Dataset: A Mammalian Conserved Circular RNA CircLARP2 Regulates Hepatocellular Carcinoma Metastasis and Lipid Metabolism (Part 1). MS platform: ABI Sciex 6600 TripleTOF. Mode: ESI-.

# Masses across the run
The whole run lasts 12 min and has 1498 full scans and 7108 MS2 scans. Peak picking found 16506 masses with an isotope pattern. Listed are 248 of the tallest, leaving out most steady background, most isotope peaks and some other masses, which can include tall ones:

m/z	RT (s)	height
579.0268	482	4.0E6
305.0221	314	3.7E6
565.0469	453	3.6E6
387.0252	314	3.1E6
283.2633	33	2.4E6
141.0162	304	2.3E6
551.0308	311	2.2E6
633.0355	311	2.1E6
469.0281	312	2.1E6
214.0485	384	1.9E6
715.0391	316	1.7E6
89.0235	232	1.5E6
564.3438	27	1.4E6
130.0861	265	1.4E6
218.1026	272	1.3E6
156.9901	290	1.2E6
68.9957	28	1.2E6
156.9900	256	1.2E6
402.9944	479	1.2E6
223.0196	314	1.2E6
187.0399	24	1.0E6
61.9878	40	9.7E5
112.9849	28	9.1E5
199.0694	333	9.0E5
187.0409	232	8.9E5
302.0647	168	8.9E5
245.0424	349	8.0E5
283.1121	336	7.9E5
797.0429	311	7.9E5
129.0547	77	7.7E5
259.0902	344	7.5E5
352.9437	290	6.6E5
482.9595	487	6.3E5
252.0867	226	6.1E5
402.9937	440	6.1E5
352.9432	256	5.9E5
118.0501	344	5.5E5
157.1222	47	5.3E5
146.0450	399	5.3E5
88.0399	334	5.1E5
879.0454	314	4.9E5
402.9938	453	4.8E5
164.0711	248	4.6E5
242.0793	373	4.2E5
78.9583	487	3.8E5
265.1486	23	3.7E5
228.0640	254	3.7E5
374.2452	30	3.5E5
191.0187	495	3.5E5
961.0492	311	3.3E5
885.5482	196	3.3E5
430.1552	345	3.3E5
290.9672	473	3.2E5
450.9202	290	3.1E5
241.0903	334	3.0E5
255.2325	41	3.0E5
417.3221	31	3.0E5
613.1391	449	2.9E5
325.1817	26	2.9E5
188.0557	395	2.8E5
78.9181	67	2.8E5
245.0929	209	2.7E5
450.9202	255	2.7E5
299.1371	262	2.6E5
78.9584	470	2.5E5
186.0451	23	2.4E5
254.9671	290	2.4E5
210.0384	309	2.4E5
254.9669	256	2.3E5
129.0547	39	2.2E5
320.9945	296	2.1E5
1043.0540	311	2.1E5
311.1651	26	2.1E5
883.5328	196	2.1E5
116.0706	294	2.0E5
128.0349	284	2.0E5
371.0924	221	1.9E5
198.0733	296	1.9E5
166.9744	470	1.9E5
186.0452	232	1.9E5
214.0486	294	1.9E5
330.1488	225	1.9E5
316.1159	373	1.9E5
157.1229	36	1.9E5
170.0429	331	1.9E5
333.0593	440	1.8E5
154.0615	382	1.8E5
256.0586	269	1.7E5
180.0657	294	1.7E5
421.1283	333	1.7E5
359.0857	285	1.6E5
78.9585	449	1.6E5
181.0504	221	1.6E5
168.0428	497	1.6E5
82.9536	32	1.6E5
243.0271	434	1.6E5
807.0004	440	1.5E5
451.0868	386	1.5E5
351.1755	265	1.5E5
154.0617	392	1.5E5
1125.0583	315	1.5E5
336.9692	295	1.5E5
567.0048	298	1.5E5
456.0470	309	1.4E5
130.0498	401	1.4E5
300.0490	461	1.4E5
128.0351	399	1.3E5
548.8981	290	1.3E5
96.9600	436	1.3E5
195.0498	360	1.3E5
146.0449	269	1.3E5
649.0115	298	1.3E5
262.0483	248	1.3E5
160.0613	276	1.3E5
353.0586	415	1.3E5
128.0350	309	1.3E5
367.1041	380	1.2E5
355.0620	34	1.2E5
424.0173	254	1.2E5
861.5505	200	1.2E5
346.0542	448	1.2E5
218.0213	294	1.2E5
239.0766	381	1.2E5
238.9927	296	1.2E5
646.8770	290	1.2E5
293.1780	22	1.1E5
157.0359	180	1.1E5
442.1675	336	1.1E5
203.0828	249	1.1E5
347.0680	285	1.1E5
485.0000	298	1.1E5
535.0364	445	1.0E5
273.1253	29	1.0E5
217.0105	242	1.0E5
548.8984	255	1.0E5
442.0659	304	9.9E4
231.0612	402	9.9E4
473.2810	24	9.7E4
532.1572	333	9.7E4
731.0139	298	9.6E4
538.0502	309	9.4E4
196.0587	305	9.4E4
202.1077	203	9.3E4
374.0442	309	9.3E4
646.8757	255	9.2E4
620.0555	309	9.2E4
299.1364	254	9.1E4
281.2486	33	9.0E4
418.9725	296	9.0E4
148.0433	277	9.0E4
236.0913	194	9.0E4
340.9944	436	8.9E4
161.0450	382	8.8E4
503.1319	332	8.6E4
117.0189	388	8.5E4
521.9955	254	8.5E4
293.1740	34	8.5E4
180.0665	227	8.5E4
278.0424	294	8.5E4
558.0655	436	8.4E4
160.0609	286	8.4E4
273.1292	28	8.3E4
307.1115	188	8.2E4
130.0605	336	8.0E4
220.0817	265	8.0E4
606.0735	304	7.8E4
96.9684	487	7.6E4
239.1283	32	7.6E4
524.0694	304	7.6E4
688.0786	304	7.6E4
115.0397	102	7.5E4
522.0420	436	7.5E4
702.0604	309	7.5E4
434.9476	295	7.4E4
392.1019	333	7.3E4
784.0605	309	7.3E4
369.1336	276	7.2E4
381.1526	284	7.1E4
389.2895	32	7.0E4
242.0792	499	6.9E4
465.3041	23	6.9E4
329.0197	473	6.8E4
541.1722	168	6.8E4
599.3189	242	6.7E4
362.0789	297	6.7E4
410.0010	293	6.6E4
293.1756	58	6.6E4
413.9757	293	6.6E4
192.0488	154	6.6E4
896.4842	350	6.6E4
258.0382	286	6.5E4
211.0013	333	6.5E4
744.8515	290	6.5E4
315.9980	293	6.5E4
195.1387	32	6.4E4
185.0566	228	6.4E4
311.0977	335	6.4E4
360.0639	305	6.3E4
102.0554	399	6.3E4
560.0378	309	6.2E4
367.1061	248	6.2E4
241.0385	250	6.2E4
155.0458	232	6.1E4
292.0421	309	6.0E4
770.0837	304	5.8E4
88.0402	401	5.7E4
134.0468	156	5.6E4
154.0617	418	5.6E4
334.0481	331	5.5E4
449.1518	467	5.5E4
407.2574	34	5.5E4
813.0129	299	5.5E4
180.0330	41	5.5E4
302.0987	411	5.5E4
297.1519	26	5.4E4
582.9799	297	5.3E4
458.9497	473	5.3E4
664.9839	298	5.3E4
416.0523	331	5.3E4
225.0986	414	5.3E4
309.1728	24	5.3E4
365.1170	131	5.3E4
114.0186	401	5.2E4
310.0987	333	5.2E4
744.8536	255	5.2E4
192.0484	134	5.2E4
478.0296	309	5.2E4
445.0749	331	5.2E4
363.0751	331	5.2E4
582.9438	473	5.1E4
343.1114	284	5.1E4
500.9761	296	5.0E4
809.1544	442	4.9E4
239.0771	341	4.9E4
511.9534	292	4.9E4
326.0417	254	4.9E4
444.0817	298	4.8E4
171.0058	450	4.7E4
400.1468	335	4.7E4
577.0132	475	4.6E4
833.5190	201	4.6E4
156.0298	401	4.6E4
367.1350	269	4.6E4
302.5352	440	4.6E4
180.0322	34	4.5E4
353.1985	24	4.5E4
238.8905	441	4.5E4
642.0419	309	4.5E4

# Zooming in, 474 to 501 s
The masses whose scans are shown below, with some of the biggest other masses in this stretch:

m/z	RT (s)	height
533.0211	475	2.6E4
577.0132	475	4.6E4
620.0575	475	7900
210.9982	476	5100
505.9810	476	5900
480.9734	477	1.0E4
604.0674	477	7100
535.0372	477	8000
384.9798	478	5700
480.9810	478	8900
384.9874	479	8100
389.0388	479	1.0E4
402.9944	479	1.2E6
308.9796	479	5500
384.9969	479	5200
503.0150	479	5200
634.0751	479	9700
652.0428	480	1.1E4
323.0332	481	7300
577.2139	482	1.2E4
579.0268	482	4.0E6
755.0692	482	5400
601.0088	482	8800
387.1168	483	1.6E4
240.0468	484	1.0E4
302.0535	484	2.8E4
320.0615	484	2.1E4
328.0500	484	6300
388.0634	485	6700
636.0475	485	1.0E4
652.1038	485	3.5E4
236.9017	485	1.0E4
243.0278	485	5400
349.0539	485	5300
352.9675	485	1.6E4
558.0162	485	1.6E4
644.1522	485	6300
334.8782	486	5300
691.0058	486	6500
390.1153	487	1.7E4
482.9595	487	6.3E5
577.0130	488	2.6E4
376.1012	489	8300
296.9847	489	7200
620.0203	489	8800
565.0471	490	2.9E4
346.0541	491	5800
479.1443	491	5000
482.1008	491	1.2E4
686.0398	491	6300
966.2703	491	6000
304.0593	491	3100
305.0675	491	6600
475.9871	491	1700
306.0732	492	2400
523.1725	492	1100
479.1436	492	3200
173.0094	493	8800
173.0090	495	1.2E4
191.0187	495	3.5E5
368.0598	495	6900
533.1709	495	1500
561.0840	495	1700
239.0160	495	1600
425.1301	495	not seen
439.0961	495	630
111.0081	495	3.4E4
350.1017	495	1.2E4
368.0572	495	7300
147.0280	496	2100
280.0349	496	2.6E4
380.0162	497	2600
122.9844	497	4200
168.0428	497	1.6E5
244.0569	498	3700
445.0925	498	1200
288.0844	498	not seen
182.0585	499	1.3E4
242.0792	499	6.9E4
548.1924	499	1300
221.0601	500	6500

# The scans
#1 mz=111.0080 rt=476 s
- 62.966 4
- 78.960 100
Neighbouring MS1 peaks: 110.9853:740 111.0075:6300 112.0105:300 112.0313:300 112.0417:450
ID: Likely formula C5H4O3 ([M-H]-, ion C5H3O3-). Much of the strong signal is not assigned to this ion.

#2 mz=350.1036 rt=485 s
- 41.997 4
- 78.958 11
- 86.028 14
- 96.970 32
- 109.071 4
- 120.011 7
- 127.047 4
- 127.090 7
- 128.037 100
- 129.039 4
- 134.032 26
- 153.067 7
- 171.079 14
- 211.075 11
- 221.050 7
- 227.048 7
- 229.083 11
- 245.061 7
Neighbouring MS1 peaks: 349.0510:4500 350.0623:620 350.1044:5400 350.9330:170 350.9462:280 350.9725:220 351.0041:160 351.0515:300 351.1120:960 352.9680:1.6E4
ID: Likely formula C12H21N3O7S ([M-H]-, ion C12H20N3O7S-). A better scan would help confirm this. Estimated probability 0.92.
Peak formulas, by exact mass:
- m/z 245.061 C9H13N2O4S- loss of C3H7NO3
- m/z 229.083 C9H13N2O5- loss of C3H7NO2S
- m/z 227.048 C9H11N2O3S- loss of C3H9NO4
- m/z 221.050 C8H13O5S- loss of C4H7N3O2
- m/z 211.075 C6H15N2O4S- loss of C6H5NO3
- m/z 153.067 C7H9N2O2- loss of C5H11NO5S

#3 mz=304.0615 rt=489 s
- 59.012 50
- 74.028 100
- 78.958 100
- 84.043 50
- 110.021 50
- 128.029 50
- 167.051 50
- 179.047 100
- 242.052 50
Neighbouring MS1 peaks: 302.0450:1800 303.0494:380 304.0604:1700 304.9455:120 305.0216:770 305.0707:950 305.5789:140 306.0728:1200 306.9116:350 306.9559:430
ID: Tentative composition C6H14N3O11-. Possibly formed in the source. Much of the strong signal is not assigned to this ion.

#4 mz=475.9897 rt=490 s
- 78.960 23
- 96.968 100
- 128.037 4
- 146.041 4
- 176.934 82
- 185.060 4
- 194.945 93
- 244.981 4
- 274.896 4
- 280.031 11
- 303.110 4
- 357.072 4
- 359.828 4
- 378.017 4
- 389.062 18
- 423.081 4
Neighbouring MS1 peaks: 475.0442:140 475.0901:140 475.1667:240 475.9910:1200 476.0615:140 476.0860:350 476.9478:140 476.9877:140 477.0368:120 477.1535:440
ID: Reads as inorganic or metal-containing ion. Estimated probability 0.80.

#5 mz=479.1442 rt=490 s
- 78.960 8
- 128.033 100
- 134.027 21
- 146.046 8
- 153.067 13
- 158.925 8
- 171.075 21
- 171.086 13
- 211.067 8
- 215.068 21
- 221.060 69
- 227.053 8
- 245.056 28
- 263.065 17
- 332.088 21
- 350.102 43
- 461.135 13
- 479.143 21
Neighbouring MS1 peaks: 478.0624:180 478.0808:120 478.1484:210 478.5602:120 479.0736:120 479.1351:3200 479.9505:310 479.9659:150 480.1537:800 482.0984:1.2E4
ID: Losses from the precursor: H2O to 461.135, C5H7NO3 to 350.102.

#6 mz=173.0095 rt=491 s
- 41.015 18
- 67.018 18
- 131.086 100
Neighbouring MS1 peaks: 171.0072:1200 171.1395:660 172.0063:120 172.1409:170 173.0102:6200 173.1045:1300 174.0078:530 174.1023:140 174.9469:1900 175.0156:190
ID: Composition C6H5O6-; not identified further. Another ion of the same compound would help confirm this. Much of the strong signal is not assigned to this ion.

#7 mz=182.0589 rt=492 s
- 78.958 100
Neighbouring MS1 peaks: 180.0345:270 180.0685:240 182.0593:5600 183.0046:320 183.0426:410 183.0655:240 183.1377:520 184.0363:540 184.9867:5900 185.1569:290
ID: Likely formula C5H14NO4P ([M-H]-, ion C5H13NO4P-). Estimated probability 0.92. Class: Organic phosphoric acids and derivatives. A better scan would help confirm this.
Structure candidates for C5H14NO4P [M-H]-, most likely first:
- 2-(propylamino)ethyl dihydrogen phosphate, CCCNCCOP(=O)(O)O (in silico): 0.06
- Phosphocholine, C[N+](C)(C)CCOP(=O)([O-])O: 0.06
- other: 0.88
Peak formulas, by exact mass:
- m/z 78.958 O3P- loss of C5H13NO

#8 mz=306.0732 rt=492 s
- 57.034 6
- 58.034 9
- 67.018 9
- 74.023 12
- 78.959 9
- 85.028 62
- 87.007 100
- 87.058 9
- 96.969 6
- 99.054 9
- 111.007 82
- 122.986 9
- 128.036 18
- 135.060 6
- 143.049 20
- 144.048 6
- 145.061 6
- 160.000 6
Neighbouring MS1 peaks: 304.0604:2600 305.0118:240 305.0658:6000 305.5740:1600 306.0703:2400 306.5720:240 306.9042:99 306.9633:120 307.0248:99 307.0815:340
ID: Small ions: 145.061 C5H9N2O3-, 87.058 C3H7N2O-, 57.034 C3H5O-.

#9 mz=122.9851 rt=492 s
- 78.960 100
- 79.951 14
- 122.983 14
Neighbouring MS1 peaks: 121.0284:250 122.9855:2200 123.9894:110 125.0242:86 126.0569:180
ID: Likely formula C2H5O4P ([M-H]-, ion C2H4O4P-). A better scan would help confirm this. Estimated probability 0.77.
Structure candidates for C2H5O4P [M-H]-, most likely first:
- phosphonoacetaldehyde, O=CCP(=O)(O)O: 0.25
- oxiran-2-ylphosphonic acid, O=P(O)(O)C1CO1: 0.03
- other: 0.72
Peak formulas, by exact mass:
- m/z 78.960 O3P- loss of C2H4O

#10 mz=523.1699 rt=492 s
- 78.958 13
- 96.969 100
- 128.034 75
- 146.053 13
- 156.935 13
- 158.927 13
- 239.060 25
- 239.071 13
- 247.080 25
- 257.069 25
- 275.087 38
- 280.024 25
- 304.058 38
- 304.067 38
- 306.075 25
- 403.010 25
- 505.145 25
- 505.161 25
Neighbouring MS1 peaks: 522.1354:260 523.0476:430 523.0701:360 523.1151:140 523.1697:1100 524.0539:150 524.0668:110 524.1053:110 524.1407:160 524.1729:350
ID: Candidate ion formulas, none certain: C20H32N2O12P-, score 0.08. The spectrum may be mixed.

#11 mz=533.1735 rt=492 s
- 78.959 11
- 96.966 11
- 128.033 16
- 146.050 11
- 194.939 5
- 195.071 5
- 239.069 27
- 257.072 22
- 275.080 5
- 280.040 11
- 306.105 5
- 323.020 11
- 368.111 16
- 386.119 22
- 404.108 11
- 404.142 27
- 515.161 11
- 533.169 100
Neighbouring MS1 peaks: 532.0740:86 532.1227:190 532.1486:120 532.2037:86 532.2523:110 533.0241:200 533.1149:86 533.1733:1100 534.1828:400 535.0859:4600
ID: Tentative composition C20H29N4O13-. Another ion of the same compound would help confirm this. Estimated probability 0.65.
Peak formulas, by exact mass:
- m/z 533.169 C20H29N4O13- precursor
- m/z 515.161 C20H27N4O12- loss of H2O
- m/z 404.108 C18H18N3O8-
- m/z 386.119 C15H20N3O9- loss of C5H9NO4
- m/z 368.111 C15H18N3O8- loss of C5H11NO5
- m/z 306.105 C8H20NO11-
- m/z 275.080 C12H11N4O4-
- m/z 239.069 C10H11N2O5-

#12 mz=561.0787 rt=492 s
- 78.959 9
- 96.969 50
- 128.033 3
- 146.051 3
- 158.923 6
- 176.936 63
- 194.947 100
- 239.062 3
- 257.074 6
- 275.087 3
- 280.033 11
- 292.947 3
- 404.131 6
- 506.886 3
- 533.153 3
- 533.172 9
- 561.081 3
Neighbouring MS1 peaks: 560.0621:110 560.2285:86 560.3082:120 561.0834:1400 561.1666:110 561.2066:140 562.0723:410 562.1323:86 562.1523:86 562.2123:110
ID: Reads as inorganic or metal-containing ion. Estimated probability 0.80.

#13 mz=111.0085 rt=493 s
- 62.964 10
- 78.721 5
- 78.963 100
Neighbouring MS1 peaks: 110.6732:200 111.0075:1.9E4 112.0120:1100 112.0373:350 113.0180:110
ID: Likely formula C5H4O3 ([M-H]-, ion C5H3O3-). Much of the strong signal is not assigned to this ion.

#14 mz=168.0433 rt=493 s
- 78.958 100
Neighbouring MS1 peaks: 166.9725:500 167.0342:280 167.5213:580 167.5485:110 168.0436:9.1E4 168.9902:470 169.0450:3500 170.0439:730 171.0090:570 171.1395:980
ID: Likely formula C4H12NO4P ([M-H]-, ion C4H11NO4P-). Estimated probability 0.92. Class: Organic phosphoric acids and derivatives. A better scan would help confirm this.
Structure candidates for C4H12NO4P [M-H]-, most likely first:
- Demanyl phosphate, CN(C)CCOP(=O)(O)O: 0.31
- 2-(ethylamino)ethyl dihydrogen phosphate, CCNCCOP(=O)(O)O: 0.05
- other: 0.64
Peak formulas, by exact mass:
- m/z 78.958 O3P- loss of C4H11NO

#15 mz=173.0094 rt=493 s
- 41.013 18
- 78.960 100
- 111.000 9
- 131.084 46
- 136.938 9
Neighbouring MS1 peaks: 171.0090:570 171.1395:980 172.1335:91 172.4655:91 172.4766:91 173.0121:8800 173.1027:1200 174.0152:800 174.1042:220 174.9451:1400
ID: Composition C6H5O6-; not identified further. Another ion of the same compound would help confirm this. Much of the strong signal is not assigned to this ion.

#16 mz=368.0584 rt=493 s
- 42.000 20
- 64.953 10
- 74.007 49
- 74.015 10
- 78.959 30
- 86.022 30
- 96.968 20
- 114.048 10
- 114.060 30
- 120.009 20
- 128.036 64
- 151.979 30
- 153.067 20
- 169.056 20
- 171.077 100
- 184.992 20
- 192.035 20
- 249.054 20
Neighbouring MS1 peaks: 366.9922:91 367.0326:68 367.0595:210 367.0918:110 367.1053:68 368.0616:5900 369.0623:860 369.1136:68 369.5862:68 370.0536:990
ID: Tentative composition C11H18N3O7S2-. Estimated probability 0.58.
Structure candidates for C11H19N3O7S2 [M-H]-, most likely first:
- NC(CCC(=O)NC(CSSCC(N)C(=O)O)C(=O)O)C(=O)O: 0.38
- gamma-glutamylcystine, NC(CCC(=O)C(SSCC(N)C(=O)O)C(N)C(=O)O)C(=O)O: 0.04
- other: 0.58
Peak formulas, by exact mass:
- m/z 192.035 C6H10NO4S- loss of C5H8N2O3S
- m/z 184.992 C7H5O4S- loss of C4H13N3O3S
- m/z 171.077 C7H11N2O3- loss of C4H7NO4S2
- m/z 153.067 C7H9N2O2-
- m/z 128.036 C5H6NO3-
- m/z 74.007 C2H4NS-
- m/z 64.953 HS2-
- m/z 42.000 CNO-

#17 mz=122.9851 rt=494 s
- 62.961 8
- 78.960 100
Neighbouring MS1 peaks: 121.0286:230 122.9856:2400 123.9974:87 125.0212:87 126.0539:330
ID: Likely formula C2H5O4P ([M-H]-, ion C2H4O4P-). Estimated probability 0.98.
Structure candidates for C2H5O4P [M-H]-, most likely first:
- 1-hydroxyethenylphosphonic acid, C=C(O)P(=O)(O)O: 0.18
- phosphonoacetaldehyde, O=CCP(=O)(O)O: 0.18
- oxiran-2-ylphosphonic acid, O=P(O)(O)C1CO1: 0.10
- other: 0.54
Peak formulas, by exact mass:
- m/z 78.960 O3P- loss of C2H4O

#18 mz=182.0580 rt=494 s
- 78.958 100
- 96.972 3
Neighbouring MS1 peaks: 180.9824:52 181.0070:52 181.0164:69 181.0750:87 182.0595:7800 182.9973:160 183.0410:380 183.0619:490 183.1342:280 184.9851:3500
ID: Likely formula C5H14NO4P ([M-H]-, ion C5H13NO4P-). Estimated probability 0.98.
Structure candidates for C5H14NO4P [M-H]-, most likely first:
- 2-(propylamino)ethyl dihydrogen phosphate, CCCNCCOP(=O)(O)O (in silico): 0.07
- Phosphocholine, C[N+](C)(C)CCOP(=O)([O-])O: 0.06
- other: 0.87
Peak formulas, by exact mass:
- m/z 78.958 O3P- loss of C5H13NO

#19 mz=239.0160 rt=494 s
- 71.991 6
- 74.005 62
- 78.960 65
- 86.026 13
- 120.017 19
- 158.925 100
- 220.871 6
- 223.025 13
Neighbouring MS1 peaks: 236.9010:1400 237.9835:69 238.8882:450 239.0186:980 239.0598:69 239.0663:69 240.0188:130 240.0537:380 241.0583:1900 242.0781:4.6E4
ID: [M-H]- of C6H12N2O4S2, probably Cystine, NC(CSSCC(N)C(=O)O)C(=O)O. Much of the strong signal is not assigned to this ion.

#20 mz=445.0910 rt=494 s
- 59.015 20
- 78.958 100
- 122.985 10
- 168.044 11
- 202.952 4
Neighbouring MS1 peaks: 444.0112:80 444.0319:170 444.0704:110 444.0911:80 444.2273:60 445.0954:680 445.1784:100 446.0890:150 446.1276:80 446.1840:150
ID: Reads as inorganic or metal-containing ion. Estimated probability 0.80.

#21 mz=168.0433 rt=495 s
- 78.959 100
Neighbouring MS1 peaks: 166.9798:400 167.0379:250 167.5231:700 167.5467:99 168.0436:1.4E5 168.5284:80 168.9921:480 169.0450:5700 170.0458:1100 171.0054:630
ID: Composition C4H11NO4P-; not identified further. Possibly formed in the source. Estimated probability 1.00.
Peak formulas, by exact mass:
- m/z 78.959 O3P- loss of C4H11NO

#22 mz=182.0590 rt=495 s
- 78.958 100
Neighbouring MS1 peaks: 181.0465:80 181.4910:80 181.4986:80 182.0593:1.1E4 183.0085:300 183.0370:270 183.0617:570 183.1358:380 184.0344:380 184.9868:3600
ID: Likely formula C5H14NO4P ([M-H]-, ion C5H13NO4P-). Estimated probability 0.98.
Structure candidates for C5H14NO4P [M-H]-, most likely first:
- 2-(propylamino)ethyl dihydrogen phosphate, CCCNCCOP(=O)(O)O (in silico): 0.07
- Phosphocholine, C[N+](C)(C)CCOP(=O)([O-])O: 0.06
- other: 0.87
Peak formulas, by exact mass:
- m/z 78.958 O3P- loss of C5H13NO

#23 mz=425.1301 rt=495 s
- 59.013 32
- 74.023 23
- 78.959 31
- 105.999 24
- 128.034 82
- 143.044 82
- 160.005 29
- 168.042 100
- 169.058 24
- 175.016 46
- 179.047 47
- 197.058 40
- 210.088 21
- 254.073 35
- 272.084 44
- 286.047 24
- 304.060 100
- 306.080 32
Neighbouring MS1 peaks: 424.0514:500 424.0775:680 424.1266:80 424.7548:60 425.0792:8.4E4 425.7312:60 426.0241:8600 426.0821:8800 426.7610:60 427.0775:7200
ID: Small ions: 59.013 C2H3O2-.

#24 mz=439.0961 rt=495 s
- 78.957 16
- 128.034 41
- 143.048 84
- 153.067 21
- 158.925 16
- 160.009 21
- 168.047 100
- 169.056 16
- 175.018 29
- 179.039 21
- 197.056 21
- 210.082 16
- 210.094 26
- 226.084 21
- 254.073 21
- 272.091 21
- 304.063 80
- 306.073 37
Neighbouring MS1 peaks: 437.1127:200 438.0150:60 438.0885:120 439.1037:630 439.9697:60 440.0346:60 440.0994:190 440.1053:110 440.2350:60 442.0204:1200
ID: Candidate ion formulas, none certain: C22H19N2O6S-, score 0.09.

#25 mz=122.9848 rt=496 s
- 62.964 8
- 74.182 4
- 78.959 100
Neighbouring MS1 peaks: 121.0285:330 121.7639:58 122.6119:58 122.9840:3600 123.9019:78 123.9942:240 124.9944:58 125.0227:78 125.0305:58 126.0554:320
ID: Likely formula C2H5O4P ([M-H]-, ion C2H4O4P-). Estimated probability 0.98.
Structure candidates for C2H5O4P [M-H]-, most likely first:
- 1-hydroxyethenylphosphonic acid, C=C(O)P(=O)(O)O: 0.18
- phosphonoacetaldehyde, O=CCP(=O)(O)O: 0.18
- oxiran-2-ylphosphonic acid, O=P(O)(O)C1CO1: 0.10
- other: 0.54
Peak formulas, by exact mass:
- m/z 78.959 O3P- loss of C2H4O

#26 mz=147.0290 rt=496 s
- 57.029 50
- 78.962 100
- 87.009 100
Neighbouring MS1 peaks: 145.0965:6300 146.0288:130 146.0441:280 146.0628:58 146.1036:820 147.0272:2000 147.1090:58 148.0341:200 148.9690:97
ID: Tentative composition C5H7O5-. A better scan would help confirm this. Much of the strong signal is not assigned to this ion.

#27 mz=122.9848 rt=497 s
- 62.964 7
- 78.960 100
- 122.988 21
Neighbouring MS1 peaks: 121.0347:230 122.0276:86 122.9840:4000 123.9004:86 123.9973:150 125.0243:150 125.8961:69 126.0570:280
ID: Likely formula C2H5O4P ([M-H]-, ion C2H4O4P-). Estimated probability 0.98.
Structure candidates for C2H5O4P [M-H]-, most likely first:
- 1-hydroxyethenylphosphonic acid, C=C(O)P(=O)(O)O: 0.18
- phosphonoacetaldehyde, O=CCP(=O)(O)O: 0.18
- oxiran-2-ylphosphonic acid, O=P(O)(O)C1CO1: 0.10
- other: 0.54
Peak formulas, by exact mass:
- m/z 78.960 O3P- loss of C2H4O

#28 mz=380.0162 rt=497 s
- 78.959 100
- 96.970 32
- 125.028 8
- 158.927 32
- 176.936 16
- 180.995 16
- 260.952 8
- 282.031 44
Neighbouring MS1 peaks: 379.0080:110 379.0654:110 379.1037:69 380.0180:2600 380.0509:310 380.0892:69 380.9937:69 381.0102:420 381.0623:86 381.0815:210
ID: Likely formula C8H17NO12P2 ([M-H]-, ion C8H16NO12P2-). Estimated probability 0.96.
Structure candidates for C8H17NO12P2 [M-H]-, most likely first:
- CC(=O)NC1C(O)OC(COP(=O)(O)OP(=O)(O)O)C(O)C1O (in silico): 0.14
- CC(=O)NC1C(OP(=O)(O)OP(=O)(O)O)OC(CO)C(O)C1O: 0.13
- N-acetyl-glucosamine 1,6-bisphosphate, CC(=O)NC1C(OP(=O)(O)O)OC(COP(=O)(O)O)C(O)C1O: 0.04
- CC(=O)NC(C=O)C(OP(=O)(O)OP(=O)(O)O)C(O)C(O)CO: 0.04
- other: 0.65
Peak formulas, by exact mass:
- m/z 96.970 H2O4P-
- m/z 78.959 O3P-

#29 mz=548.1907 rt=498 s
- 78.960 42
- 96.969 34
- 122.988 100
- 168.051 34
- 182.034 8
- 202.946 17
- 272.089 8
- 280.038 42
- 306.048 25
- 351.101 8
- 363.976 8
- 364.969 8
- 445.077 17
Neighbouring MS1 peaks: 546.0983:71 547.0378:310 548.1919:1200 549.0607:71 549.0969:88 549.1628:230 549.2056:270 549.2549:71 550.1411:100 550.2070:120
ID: Candidate ion formulas, none certain: C23H35NO12P-, score 0.22.

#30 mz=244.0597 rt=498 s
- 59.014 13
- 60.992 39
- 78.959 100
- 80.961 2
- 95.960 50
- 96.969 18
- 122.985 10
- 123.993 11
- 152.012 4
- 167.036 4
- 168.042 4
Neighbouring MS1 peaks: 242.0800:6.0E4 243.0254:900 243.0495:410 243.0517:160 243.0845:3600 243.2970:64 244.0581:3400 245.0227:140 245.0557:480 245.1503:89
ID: Tentative composition C6H15NO7P-. Another ion of the same compound would help confirm this. Estimated probability 0.70.
Peak formulas, by exact mass:
- m/z 122.985 C2H4O4P- loss of C4H11NO3
- m/z 96.969 H2O4P- loss of C6H13NO3
- m/z 78.959 O3P- loss of C6H15NO4
- m/z 60.992 CHO3- loss of C5H14NO4P
- m/z 59.014 C2H3O2- loss of C4H12NO5P

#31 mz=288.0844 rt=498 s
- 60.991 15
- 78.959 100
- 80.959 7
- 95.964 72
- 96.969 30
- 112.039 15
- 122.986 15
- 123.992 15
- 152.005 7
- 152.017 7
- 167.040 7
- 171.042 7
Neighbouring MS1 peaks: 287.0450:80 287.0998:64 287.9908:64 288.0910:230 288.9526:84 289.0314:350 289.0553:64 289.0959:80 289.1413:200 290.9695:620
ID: Composition C8H19NO8P-; not identified further. Another ion of the same compound would help confirm this. Estimated probability 0.92.
Peak formulas, by exact mass:
- m/z 171.042 C4H12O5P- loss of C4H7NO3
- m/z 122.986 C2H4O4P- loss of C6H15NO4
- m/z 78.959 O3P-

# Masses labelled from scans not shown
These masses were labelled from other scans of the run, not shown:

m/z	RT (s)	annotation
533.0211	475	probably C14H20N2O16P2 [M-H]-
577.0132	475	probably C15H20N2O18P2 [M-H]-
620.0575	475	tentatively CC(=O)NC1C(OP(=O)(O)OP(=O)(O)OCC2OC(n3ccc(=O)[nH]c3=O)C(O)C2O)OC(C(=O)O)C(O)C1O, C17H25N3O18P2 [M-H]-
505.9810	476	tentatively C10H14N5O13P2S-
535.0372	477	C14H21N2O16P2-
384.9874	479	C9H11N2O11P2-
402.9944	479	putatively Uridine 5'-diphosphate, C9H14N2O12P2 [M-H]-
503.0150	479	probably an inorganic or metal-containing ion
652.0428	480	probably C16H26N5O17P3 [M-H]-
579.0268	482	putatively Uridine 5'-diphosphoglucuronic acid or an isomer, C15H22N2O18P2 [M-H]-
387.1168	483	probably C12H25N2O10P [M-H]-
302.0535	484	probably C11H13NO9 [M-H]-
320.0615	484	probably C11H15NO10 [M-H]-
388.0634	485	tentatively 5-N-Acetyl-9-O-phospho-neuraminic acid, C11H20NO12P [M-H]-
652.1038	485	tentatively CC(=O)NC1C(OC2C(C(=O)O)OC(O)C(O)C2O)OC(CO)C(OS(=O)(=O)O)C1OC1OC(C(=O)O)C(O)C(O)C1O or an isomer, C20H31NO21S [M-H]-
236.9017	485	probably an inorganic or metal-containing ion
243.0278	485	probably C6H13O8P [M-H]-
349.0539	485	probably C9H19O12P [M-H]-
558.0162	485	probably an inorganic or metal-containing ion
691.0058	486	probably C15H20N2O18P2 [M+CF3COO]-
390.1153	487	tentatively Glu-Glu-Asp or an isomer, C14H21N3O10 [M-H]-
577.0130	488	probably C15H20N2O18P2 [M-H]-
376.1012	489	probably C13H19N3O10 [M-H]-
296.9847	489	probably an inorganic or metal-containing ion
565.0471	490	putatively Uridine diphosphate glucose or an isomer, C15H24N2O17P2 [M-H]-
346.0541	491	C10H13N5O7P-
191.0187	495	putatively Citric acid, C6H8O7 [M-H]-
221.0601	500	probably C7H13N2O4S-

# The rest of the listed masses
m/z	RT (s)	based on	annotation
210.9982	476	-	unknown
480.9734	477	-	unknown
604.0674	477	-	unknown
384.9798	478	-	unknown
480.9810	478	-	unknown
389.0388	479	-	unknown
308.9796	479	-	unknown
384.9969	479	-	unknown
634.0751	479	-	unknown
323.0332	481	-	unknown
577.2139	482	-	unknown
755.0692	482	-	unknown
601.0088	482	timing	probably [M+Na-2H]- of the molecule that gives 579.0268 (putatively Uridine 5'-diphosphoglucuronic acid or an isomer)
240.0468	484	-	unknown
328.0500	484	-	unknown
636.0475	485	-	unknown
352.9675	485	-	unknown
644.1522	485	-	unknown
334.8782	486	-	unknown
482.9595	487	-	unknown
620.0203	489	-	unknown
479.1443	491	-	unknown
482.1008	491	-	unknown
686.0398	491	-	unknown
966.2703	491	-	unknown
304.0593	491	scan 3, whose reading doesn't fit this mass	unknown
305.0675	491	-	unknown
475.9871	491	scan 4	probably an inorganic or metal-containing ion
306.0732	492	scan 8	unknown
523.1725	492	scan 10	unknown
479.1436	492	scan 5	unknown
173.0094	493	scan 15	probably C6H5O6- (the spectrum may be mixed)
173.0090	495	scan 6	probably C6H5O6- (the spectrum may be mixed)
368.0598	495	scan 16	tentatively C11H18N3O7S2-
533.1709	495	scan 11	tentatively C20H29N4O13-
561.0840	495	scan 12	probably an inorganic or metal-containing ion
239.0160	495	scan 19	likely Cystine, C6H12N2O4S2 [M-H]- (the spectrum may be mixed)
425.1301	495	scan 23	unknown
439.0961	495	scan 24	unknown
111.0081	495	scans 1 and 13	probably C5H4O3 [M-H]- (the spectrum may be mixed)
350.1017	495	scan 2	probably C12H21N3O7S [M-H]-
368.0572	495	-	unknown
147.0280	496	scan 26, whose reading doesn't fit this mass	unknown
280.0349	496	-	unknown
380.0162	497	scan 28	probably C8H17NO12P2 [M-H]-
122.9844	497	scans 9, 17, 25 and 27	probably C2H5O4P [M-H]-
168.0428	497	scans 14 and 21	probably C4H12NO4P [M-H]-
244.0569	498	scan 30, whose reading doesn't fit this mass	unknown
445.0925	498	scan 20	probably an inorganic or metal-containing ion
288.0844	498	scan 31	probably C8H19NO8P- (not in the survey scan, so doubtful)
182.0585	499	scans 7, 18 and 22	probably C5H14NO4P [M-H]-
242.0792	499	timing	probably [M+CH3COO]- of the molecule that gives 182.0585 (C5H14NO4P)
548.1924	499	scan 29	unknown

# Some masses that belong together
- At 482 s, 2 masses probably come from one molecule, putatively Uridine 5'-diphosphoglucuronic acid or an isomer (C15H22N2O18P2): 579.0268 [M-H]- and 601.0088 [M+Na-2H]-.
- At 499 s, 2 masses probably come from one molecule, C5H14NO4P: 182.0585 [M-H]- and 242.0792 [M+CH3COO]-.